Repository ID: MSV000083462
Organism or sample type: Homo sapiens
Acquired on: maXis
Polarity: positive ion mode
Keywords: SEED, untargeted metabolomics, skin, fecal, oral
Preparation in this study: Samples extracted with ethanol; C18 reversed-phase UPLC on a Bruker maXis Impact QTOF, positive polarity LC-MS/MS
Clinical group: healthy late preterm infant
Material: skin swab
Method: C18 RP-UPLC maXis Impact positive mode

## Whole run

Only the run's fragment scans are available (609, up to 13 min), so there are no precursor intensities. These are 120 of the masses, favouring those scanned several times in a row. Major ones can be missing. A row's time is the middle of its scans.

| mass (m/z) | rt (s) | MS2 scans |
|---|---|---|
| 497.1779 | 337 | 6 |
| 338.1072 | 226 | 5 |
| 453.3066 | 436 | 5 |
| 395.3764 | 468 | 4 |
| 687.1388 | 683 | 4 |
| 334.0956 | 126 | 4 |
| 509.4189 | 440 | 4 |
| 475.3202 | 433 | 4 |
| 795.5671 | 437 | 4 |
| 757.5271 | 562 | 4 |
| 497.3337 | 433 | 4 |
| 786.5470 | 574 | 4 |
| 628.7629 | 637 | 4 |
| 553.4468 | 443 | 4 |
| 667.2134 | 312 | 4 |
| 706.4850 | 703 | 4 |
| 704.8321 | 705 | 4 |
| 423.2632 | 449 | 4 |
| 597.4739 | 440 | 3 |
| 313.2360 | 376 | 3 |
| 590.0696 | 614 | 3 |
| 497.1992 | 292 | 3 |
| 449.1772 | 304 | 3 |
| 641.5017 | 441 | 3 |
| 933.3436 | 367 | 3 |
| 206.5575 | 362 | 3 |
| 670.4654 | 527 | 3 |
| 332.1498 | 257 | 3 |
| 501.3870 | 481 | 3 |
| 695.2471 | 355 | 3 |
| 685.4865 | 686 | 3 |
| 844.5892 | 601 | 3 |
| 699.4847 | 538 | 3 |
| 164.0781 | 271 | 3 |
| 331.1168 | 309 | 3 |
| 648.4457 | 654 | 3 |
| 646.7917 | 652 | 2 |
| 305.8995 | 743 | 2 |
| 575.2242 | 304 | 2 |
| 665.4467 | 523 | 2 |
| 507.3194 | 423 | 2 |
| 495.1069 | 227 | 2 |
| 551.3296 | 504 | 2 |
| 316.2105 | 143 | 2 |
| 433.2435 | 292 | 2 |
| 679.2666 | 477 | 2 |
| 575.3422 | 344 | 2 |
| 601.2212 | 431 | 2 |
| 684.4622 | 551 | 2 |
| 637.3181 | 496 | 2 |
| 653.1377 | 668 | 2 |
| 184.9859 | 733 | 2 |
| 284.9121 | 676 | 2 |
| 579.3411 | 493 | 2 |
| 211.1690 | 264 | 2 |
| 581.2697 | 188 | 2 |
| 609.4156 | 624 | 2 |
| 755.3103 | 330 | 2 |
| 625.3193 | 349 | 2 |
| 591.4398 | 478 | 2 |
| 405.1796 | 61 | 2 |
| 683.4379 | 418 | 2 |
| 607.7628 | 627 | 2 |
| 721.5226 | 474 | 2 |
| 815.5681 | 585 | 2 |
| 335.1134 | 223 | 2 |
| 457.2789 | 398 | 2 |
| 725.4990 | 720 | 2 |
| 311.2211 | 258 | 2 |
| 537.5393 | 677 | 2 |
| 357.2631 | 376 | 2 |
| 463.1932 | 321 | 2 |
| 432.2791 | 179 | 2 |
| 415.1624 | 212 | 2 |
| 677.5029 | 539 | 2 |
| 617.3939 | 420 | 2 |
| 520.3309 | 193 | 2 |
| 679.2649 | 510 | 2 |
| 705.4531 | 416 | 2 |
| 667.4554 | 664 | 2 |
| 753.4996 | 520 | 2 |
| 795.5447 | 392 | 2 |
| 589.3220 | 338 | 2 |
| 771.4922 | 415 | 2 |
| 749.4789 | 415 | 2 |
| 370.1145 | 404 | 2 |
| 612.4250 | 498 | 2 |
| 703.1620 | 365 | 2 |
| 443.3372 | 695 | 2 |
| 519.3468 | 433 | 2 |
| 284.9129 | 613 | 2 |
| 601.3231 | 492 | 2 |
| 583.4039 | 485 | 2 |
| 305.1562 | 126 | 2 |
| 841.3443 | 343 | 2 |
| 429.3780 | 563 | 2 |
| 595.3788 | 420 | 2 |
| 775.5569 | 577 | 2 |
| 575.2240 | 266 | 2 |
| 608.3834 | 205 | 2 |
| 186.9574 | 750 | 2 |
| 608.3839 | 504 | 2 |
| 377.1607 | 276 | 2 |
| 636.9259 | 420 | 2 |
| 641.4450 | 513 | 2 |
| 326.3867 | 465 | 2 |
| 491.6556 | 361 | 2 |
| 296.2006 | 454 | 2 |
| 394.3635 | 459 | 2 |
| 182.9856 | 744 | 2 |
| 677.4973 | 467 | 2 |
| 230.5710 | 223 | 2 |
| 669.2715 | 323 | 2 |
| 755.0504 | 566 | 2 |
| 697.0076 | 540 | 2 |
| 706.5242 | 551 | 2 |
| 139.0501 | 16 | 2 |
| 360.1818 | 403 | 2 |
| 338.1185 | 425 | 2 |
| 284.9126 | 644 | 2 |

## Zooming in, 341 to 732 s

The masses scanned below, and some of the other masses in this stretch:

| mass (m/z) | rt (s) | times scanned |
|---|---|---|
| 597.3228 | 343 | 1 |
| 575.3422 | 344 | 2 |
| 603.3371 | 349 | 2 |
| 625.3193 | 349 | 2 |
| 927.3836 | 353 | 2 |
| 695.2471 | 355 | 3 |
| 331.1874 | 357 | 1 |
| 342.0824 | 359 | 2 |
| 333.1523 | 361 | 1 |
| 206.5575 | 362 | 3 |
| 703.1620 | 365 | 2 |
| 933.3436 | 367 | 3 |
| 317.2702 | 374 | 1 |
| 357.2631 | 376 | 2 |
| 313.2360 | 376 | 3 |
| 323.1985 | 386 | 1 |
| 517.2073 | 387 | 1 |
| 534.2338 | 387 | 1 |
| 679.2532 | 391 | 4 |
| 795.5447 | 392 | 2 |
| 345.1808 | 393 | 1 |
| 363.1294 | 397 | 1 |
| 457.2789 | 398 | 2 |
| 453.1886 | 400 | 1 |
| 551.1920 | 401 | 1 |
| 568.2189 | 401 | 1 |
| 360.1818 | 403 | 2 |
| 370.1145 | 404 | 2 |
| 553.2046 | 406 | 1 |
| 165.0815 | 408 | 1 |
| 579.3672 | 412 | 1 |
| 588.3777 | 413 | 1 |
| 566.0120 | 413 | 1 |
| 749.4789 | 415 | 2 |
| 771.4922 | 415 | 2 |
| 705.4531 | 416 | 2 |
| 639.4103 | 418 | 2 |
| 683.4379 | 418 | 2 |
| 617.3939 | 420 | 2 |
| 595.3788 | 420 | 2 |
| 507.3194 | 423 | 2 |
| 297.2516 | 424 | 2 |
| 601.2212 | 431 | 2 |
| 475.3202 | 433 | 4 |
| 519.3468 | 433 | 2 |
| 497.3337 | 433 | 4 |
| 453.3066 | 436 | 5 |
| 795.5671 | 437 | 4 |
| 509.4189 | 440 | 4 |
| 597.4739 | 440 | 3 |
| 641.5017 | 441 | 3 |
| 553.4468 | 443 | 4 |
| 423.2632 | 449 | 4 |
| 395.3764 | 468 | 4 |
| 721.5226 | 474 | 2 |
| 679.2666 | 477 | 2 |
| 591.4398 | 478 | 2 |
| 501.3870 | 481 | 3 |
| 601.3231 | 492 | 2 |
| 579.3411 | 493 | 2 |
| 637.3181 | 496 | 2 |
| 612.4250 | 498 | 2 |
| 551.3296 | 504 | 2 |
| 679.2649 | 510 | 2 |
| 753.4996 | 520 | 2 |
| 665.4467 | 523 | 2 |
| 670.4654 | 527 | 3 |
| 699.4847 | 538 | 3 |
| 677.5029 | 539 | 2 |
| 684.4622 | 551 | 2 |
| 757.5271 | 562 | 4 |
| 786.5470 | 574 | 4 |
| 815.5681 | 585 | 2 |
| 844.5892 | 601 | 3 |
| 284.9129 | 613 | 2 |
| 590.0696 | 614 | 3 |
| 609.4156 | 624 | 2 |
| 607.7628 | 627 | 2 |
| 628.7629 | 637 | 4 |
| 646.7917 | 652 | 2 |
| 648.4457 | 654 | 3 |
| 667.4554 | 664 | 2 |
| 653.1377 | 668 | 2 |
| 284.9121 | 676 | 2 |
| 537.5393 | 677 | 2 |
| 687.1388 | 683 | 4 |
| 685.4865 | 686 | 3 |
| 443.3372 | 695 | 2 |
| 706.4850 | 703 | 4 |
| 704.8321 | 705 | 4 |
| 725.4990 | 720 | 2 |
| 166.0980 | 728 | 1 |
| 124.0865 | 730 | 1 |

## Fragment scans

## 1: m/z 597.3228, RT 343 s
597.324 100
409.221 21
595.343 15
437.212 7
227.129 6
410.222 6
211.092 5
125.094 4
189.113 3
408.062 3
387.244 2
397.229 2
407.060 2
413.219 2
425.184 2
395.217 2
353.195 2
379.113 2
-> Tentative composition C29H50NaO11+.
Peaks: 597.324 = C29H50NaO11+ (precursor); 437.212 = C21H34NaO8+ loss of C8H16O3; 425.184 = C19H30NaO9+ loss of C10H20O2; 227.129 = C12H19O4+; 211.092 = C9H16NaO4+; 189.113 = C9H17O4+; 125.094 = C6H14NaO+

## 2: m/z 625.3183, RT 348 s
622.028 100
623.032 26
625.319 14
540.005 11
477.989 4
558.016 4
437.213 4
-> Tentative composition C30H50NaO12+. A better scan would help confirm this. Some main peaks are unassigned, so the spectrum may be mixed.

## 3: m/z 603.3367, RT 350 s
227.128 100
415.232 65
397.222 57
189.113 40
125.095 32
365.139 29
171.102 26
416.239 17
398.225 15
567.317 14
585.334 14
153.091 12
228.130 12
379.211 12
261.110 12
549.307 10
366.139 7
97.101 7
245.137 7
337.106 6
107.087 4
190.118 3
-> Tentative composition C30H51O12+.
Peaks: 585.334 = C30H49O11+ loss of H2O; 567.317 = C30H47O10+ loss of 2 H2O; 549.307 = C30H45O9+ loss of 3 H2O; 415.232 = C21H35O8+ loss of C9H16O4; 397.222 = C21H33O7+; 379.211 = C21H31O6+; 261.110 = C15H17O4+; 245.137 = C12H21O5+; 227.128 = C12H19O4+; 189.113 = C9H17O4+; 171.102 = C9H15O3+; 153.091 = C9H13O2+; 125.095 = C8H13O+; 97.101 = C7H13+

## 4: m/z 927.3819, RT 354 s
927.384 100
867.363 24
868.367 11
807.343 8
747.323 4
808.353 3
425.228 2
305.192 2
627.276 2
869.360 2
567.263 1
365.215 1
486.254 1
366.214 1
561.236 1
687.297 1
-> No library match. Formula: undetermined. Neutral losses: C2H4O2 to 867.363, C6H12O6 to 747.323.

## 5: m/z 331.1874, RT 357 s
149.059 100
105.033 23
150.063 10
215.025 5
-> Tentatively 2-(2-heptoxyethoxy)ethyl benzoate, CCCCCCCOCCOCCOC(=O)c1ccccc1 (C18H28O4, [M+Na]+). (p = 0.58).
Candidates for C18H28O4 [M+Na]+, with the chance of each: 2-(2-heptoxyethoxy)ethyl benzoate, CCCCCCCOCCOCCOC(=O)c1ccccc1 0.58; not listed 0.42

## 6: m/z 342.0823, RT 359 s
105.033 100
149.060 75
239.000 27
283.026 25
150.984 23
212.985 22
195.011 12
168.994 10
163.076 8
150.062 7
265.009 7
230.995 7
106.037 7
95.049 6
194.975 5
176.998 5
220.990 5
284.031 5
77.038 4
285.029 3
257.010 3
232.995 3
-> Probably not a sample metabolite as such: calcium adduct ion, CaC17H19N2OCl+. (p = 0.55)

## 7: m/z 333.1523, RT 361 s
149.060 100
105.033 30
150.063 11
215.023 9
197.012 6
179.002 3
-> Tentatively Diethylene glycol dibenzoate, O=C(OCCOCCOC(=O)c1ccccc1)c1ccccc1 (C18H18O5, [M+NH4]+). What was isolated is the M+1 isotope of that ion. (p = 0.67)

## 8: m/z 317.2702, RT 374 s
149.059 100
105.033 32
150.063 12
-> C18H37O4+; most likely C18H36O4 as [M+H]+. No structure assigned.

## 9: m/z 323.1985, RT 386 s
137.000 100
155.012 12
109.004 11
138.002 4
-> [M+H]+ of C15H31O5P, probably butyl 3-dibutoxyphosphorylpropanoate, CCCCOC(=O)CCP(=O)(OCCCC)OCCCC. (p = 0.72). Likely class: Organic phosphonic acids and derivatives.
Peaks: 137.000 = C3H6O4P+ loss of C12H26O; 109.004 = C2H6O3P+
Candidates for C15H31O5P [M+H]+, with the chance of each: butyl 3-dibutoxyphosphorylpropanoate, CCCCOC(=O)CCP(=O)(OCCCC)OCCCC 0.72; not listed 0.28

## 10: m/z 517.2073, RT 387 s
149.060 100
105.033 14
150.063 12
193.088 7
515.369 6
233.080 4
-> C27H33O10+; most likely C27H32O10 as [M+H]+. No structure assigned. (p = 0.70). Likely class: Benzene and substituted derivatives.
Peaks: 193.088 = C11H13O3+; 149.060 = C9H9O2+; 105.033 = C7H5O+
Candidates for C27H32O10 [M+H]+, with the chance of each: O=C(CCCC(=O)OCCOCCOC(=O)c1ccccc1)OCCOCCOC(=O)c1ccccc1 (in silico) 0.15; CC(C)(C(=O)OCCOCCOC(=O)c1ccccc1)C(=O)OCCOCCOC(=O)c1ccccc1 (in silico) 0.03; not listed 0.82

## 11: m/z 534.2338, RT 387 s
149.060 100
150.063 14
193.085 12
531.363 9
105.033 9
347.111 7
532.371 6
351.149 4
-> Elutes with scan 10, and the two masses fit one molecule, C27H32O10, as [M+H]+ there and [M+NH4]+ here. So this ion is probably C27H36NO10+.
Peaks: 347.111 = C18H19O7+ loss of C9H17NO3; 193.085 = C11H13O3+; 149.060 = C9H9O2+; 105.033 = C7H5O+
Candidates for C27H32O10 [M+NH4]+, with the chance of each: O=C(CCCC(=O)OCCOCCOC(=O)c1ccccc1)OCCOCCOC(=O)c1ccccc1 (in silico) 0.17; CC(CC(=O)OCCOCCOC(=O)c1ccccc1)C(=O)OCCOCCOC(=O)c1ccccc1 (in silico) 0.03; not listed 0.80

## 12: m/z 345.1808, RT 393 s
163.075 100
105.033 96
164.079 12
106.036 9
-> Tentatively butyl 3-dibutoxyphosphorylpropanoate, CCCCOC(=O)CCP(=O)(OCCCC)OCCCC (C15H31O5P, [M+Na]+). Another ion of the same compound would help confirm this. (p = 0.68).
Peaks: 163.075 = C10H11O2+

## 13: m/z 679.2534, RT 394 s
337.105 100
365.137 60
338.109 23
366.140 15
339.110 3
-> Tentative composition C38H40NaO10+. Another ion of the same compound would help confirm this. (p = 0.65)

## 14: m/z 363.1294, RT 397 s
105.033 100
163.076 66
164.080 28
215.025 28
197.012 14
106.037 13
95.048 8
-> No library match. Formula candidates: C16H19N4O6+ 0.23.

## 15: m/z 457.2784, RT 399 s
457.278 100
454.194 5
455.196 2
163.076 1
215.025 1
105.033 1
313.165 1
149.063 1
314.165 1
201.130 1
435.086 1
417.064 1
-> Tentative composition C22H42NaO8+. A better scan would help confirm this.

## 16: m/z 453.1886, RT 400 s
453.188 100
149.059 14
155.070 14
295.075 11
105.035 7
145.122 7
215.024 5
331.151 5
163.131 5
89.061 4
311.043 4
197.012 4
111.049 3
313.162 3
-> Tentative composition C24H30NaO7+. A better scan would help confirm this. (p = 0.70).
Peaks: 453.188 = C24H30NaO7+ (precursor); 163.131 = C8H19O3+; 155.070 = C8H11O3+; 145.122 = C8H17O2+; 105.035 = C7H5O+
Candidates for C24H30O7 [M+Na]+, with the chance of each: CC(COCCOCCOCC(C)OC(=O)c1ccccc1)OC(=O)c1ccccc1 0.16; not listed 0.84

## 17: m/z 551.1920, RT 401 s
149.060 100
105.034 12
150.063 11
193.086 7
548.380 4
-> C30H31O10+; most likely C30H30O10 as [M+H]+. No structure assigned. (p = 0.97). Likely class: Benzene and substituted derivatives.
Peaks: 193.086 = C11H13O3+; 149.060 = C9H9O2+; 105.034 = C7H5O+
Candidates for C30H30O10 [M+H]+, with the chance of each: O=C(OCCOCCOC(=O)c1ccccc1C(=O)OCCOCCOC(=O)c1ccccc1)c1ccccc1 (in silico) 0.22; not listed 0.78

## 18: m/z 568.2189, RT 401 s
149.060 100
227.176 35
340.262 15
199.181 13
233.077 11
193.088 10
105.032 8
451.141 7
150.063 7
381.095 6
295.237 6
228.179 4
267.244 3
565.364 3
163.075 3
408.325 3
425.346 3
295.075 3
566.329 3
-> Elutes with scan 17, and the two masses fit one molecule, C30H30O10, as [M+H]+ there and [M+NH4]+ here. The ion is then C30H34NO10+.
Peaks: 451.141 = C25H23O8+ loss of C5H11NO2; 381.095 = C21H17O7+ loss of C9H17NO3; 193.088 = C11H13O3+; 149.060 = C9H9O2+
Candidates for C30H30O10 [M+NH4]+, with the chance of each: O=C(OCCOCCOC(=O)c1ccccc1C(=O)OCCOCCOC(=O)c1ccccc1)c1ccccc1 (in silico) 0.12; O=C(OCCOCCOC(=O)c1ccc(C(=O)OCCOCCOC(=O)c2ccccc2)cc1)c1ccccc1 (in silico) 0.05; not listed 0.83

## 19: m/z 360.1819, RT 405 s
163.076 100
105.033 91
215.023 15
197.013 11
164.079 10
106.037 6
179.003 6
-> Tentatively Di(propylene glycol) dibenzoate, CC(COCC(C)OC(=O)c1ccccc1)OC(=O)c1ccccc1 (C20H22O5, [M+NH4]+). (p = 0.62).
Peaks: 163.076 = C10H11O2+ loss of C10H15NO3; 105.033 = C7H5O+
Candidates for C20H22O5 [M+NH4]+, with the chance of each: Di(propylene glycol) dibenzoate, CC(COCC(C)OC(=O)c1ccccc1)OC(=O)c1ccccc1 0.62; 2-(2-benzoyloxypropoxy)propyl benzoate, CC(COC(=O)c1ccccc1)OCC(C)OC(=O)c1ccccc1 0.14; 2-(1-benzoyloxypropan-2-yloxy)propyl benzoate, CC(COC(=O)c1ccccc1)OC(C)COC(=O)c1ccccc1 0.06; 3-(3-benzoyloxypropoxy)propyl benzoate, O=C(OCCCOCCCOC(=O)c1ccccc1)c1ccccc1 0.04; not listed 0.14

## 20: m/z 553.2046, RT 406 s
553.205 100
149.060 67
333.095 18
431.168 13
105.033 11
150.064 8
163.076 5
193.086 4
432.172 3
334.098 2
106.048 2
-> Tentative composition C28H34NaO10+. A better scan would help confirm this. (p = 0.73).
Peaks: 553.205 = C28H34NaO10+ (precursor); 163.076 = C10H11O2+; 149.060 = C9H9O2+
Candidates for C28H34O10 [M+Na]+, with the chance of each: bis[2-(2-benzoyloxyethoxy)ethyl] hexanedioate, O=C(CCCCC(=O)OCCOCCOC(=O)c1ccccc1)OCCOCCOC(=O)c1ccccc1 0.26; not listed 0.74

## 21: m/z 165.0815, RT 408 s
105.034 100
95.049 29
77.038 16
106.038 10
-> Tentative composition C10H11O2+. What was isolated is the M+2 isotope of that ion. (p = 0.84)

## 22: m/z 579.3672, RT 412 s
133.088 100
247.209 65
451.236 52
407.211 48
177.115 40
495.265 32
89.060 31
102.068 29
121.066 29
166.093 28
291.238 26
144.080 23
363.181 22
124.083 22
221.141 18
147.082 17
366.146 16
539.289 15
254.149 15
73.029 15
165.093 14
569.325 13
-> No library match. Formula: undetermined. Low-mass fragments fit 89.060 C4H9O2+, 73.029 C3H5O2+. Commonly read as 89.060 (polyethylene glycol unit), though other structures fit.

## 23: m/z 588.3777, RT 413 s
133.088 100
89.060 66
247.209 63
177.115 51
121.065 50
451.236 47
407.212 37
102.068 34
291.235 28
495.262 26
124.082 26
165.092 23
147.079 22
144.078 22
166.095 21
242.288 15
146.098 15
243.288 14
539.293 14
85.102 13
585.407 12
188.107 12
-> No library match. Formula: undetermined. Low-mass fragments fit 89.060 C4H9O2+, 85.102 C6H13+. Commonly read as 89.060 (polyethylene glycol unit), though other structures fit.

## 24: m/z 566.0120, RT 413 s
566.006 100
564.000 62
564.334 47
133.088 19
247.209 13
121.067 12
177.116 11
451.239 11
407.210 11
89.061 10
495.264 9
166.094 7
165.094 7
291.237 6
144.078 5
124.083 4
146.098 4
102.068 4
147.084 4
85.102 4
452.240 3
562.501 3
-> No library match. Formula: undetermined. Low-mass fragments fit 89.061 C4H9O2+, 85.102 C6H13+. Commonly read as 89.061 (polyethylene glycol unit), though other structures fit.

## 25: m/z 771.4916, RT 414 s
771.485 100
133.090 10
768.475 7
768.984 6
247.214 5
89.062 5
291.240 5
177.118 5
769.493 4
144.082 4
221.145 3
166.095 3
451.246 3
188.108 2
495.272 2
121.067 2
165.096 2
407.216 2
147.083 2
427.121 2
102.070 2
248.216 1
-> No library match. Formula: undetermined. Low-mass fragments fit 89.062 C4H9O2+. Commonly read as 89.062 (polyethylene glycol unit), though other structures fit.

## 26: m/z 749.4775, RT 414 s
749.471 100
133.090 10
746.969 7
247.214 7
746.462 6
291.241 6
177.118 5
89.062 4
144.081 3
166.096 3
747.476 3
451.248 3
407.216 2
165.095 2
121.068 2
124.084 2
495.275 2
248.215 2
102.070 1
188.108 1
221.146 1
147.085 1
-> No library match. Formula: undetermined. Low-mass fragments fit 89.062 C4H9O2+. Commonly read as 89.062 (polyethylene glycol unit), though other structures fit.

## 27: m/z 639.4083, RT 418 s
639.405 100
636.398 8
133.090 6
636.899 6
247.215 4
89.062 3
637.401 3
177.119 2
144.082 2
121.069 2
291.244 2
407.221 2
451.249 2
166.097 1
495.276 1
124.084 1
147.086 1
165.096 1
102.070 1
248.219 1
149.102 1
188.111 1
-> Tentative composition C33H60NaO10+. A better scan would help confirm this.

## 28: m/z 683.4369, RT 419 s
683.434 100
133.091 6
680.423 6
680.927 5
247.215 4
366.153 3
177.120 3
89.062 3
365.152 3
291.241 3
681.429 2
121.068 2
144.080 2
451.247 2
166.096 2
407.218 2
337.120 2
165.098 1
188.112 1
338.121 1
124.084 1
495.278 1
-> Tentative composition C35H64NaO11+. A better scan would help confirm this.

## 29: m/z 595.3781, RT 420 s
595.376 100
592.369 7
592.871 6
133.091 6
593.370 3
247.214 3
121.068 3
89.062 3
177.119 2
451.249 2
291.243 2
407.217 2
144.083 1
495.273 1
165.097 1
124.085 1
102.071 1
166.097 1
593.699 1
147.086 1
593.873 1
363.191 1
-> Tentative composition C31H56NaO9+. A better scan would help confirm this.

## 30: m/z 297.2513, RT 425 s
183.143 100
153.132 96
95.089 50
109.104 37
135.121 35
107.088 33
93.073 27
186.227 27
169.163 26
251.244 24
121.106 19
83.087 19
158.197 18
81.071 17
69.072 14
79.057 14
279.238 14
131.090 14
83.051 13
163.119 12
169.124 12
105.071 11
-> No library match. Formula: undetermined. Neutral losses: CH2O2 to 251.244. Low-mass fragments fit 83.087 C6H11+, 81.071 C6H9+.

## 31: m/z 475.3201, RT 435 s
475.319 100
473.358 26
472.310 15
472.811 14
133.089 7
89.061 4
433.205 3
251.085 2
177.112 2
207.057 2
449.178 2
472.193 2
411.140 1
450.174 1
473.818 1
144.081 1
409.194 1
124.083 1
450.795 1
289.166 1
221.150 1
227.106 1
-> Tentative composition C27H43N2O5+. The call may need more than this one scan.

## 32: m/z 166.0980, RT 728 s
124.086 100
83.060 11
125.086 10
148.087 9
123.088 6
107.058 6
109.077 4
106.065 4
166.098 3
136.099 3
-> C8H12N3O+; most likely C8H11N3O as [M+H]+. No structure assigned. (p = 0.96). Likely class: Organonitrogen compounds.
Peaks: 166.098 = C8H12N3O+ (precursor); 148.087 = C8H10N3+ loss of H2O; 124.086 = C6H10N3+ loss of C2H2O; 83.060 = C4H7N2+ loss of C4H5NO
Candidates for C8H11N3O [M+H]+, with the chance of each: N-(4,6-dimethylpyrimidin-2-yl)acetamide, CC(=O)Nc1nc(C)cc(C)n1 0.05; N-(2,5-dimethylpyrimidin-4-yl)acetamide, CC(=O)Nc1nc(C)ncc1C (in silico) 0.05; not listed 0.90

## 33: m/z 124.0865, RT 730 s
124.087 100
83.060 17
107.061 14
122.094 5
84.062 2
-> The ion is C6H10N3+. (p = 0.99).
Peaks: 124.087 = C6H10N3+ (precursor); 107.061 = C6H7N2+ loss of NH3; 83.060 = C4H7N2+ loss of C2H3N

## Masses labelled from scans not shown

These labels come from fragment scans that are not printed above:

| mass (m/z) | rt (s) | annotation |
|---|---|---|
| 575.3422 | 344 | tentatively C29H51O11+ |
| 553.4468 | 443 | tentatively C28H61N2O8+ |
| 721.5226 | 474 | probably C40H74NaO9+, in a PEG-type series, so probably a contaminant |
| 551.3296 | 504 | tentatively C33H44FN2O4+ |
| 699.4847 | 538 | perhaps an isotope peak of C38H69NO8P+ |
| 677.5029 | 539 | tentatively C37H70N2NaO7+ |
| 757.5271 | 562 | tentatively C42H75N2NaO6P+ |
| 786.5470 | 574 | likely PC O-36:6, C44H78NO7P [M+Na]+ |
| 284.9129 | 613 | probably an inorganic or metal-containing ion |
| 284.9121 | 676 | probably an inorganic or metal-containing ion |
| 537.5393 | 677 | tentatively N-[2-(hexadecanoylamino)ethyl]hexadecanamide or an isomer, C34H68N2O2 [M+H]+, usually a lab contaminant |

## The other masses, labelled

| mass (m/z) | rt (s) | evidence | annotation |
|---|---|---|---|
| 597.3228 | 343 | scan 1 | tentatively C29H50NaO11+ |
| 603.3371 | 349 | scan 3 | tentatively C30H51O12+ |
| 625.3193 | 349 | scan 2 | tentatively C30H50NaO12+ (the spectrum may be mixed) |
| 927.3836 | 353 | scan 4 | unassigned |
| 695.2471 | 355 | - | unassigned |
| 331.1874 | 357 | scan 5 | tentatively 2-(2-heptoxyethoxy)ethyl benzoate, C18H28O4 [M+Na]+, usually a lab contaminant |
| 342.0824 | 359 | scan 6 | probably a calcium adduct ion |
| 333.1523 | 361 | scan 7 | perhaps an isotope peak of C18H22NO5+ |
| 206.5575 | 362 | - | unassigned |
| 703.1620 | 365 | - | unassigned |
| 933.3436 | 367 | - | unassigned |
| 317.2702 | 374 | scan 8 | probably C18H36O4 [M+H]+ |
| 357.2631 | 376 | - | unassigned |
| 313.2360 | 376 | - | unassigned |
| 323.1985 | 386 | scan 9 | likely butyl 3-dibutoxyphosphorylpropanoate, C15H31O5P [M+H]+, usually a lab contaminant |
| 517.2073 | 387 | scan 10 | probably C27H32O10 [M+H]+ |
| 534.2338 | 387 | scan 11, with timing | probably [M+NH4]+ of the molecule that gives 517.2073 (C27H32O10) |
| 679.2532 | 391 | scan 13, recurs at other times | tentatively C38H40NaO10+ (perhaps background, or a peak's tail) |
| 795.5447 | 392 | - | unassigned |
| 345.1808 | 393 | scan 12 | tentatively butyl 3-dibutoxyphosphorylpropanoate, C15H31O5P [M+Na]+, usually a lab contaminant |
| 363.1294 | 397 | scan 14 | unassigned |
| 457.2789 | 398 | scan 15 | tentatively C22H42NaO8+ |
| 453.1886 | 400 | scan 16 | tentatively C24H30NaO7+ |
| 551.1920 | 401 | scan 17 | probably C30H30O10 [M+H]+ |
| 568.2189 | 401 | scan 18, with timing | probably [M+NH4]+ of the molecule that gives 551.1920 (C30H30O10) |
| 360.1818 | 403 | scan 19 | tentatively Di(propylene glycol) dibenzoate, C20H22O5 [M+NH4]+, usually a lab contaminant |
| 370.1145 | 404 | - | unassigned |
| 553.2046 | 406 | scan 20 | tentatively C28H34NaO10+ |
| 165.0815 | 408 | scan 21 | perhaps an isotope peak of C10H11O2+ |
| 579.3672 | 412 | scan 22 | unassigned |
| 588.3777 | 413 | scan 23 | unassigned |
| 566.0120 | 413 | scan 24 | unassigned |
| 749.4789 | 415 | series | probably a PEG-type polymer or detergent, in a series with steps of C2H4O |
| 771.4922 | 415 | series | probably a PEG-type polymer or detergent, in a series with steps of C2H4O |
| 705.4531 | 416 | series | probably a PEG-type polymer or detergent, in a series with steps of C2H4O |
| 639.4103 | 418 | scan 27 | tentatively C33H60NaO10+ |
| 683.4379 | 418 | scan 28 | tentatively C35H64NaO11+, in a PEG-type series, so probably a contaminant |
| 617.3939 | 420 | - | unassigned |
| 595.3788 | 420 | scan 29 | tentatively C31H56NaO9+ |
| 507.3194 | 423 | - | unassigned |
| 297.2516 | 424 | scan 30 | unassigned |
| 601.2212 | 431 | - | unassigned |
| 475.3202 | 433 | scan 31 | tentatively C27H43N2O5+ |
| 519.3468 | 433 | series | probably a PEG-type polymer or detergent, in a series with steps of C2H4O |
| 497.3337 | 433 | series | probably a PEG-type polymer or detergent, in a series with steps of C2H4O |
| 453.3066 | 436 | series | probably a PEG-type polymer or detergent, in a series with steps of C2H4O |
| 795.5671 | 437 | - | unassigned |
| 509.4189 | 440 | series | probably a PEG-type polymer or detergent, in a series with steps of C2H4O |
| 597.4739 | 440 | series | probably a PEG-type polymer or detergent, in a series with steps of C2H4O |
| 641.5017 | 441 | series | probably a PEG-type polymer or detergent, in a series with steps of C2H4O |
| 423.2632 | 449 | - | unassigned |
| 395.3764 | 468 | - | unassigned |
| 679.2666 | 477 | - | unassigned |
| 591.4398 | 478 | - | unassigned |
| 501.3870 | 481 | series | probably a PEG-type polymer or detergent, in a series with steps of C2H4O |
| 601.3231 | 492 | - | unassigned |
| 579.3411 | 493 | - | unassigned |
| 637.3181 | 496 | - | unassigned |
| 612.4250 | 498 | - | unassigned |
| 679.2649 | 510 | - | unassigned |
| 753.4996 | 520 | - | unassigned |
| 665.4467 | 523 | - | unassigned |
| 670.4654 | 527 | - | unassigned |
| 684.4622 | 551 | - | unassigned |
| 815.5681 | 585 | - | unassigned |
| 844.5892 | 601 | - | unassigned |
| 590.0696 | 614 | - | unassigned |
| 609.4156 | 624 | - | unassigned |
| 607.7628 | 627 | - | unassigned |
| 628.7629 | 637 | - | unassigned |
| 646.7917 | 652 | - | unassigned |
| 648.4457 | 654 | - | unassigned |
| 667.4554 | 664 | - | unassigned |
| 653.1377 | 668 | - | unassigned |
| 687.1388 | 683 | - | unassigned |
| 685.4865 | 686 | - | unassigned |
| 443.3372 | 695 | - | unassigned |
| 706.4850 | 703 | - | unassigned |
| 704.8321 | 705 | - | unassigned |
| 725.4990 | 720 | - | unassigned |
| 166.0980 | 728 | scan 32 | probably C8H11N3O [M+H]+ |
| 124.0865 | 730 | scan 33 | C6H10N3+ |

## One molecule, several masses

- At 387 s, 2 masses probably come from one molecule, C27H32O10: 517.2073 [M+H]+ and 534.2338 [M+NH4]+.
- At 401 s, 2 masses probably come from one molecule, C30H30O10: 551.1920 [M+H]+ and 568.2189 [M+NH4]+.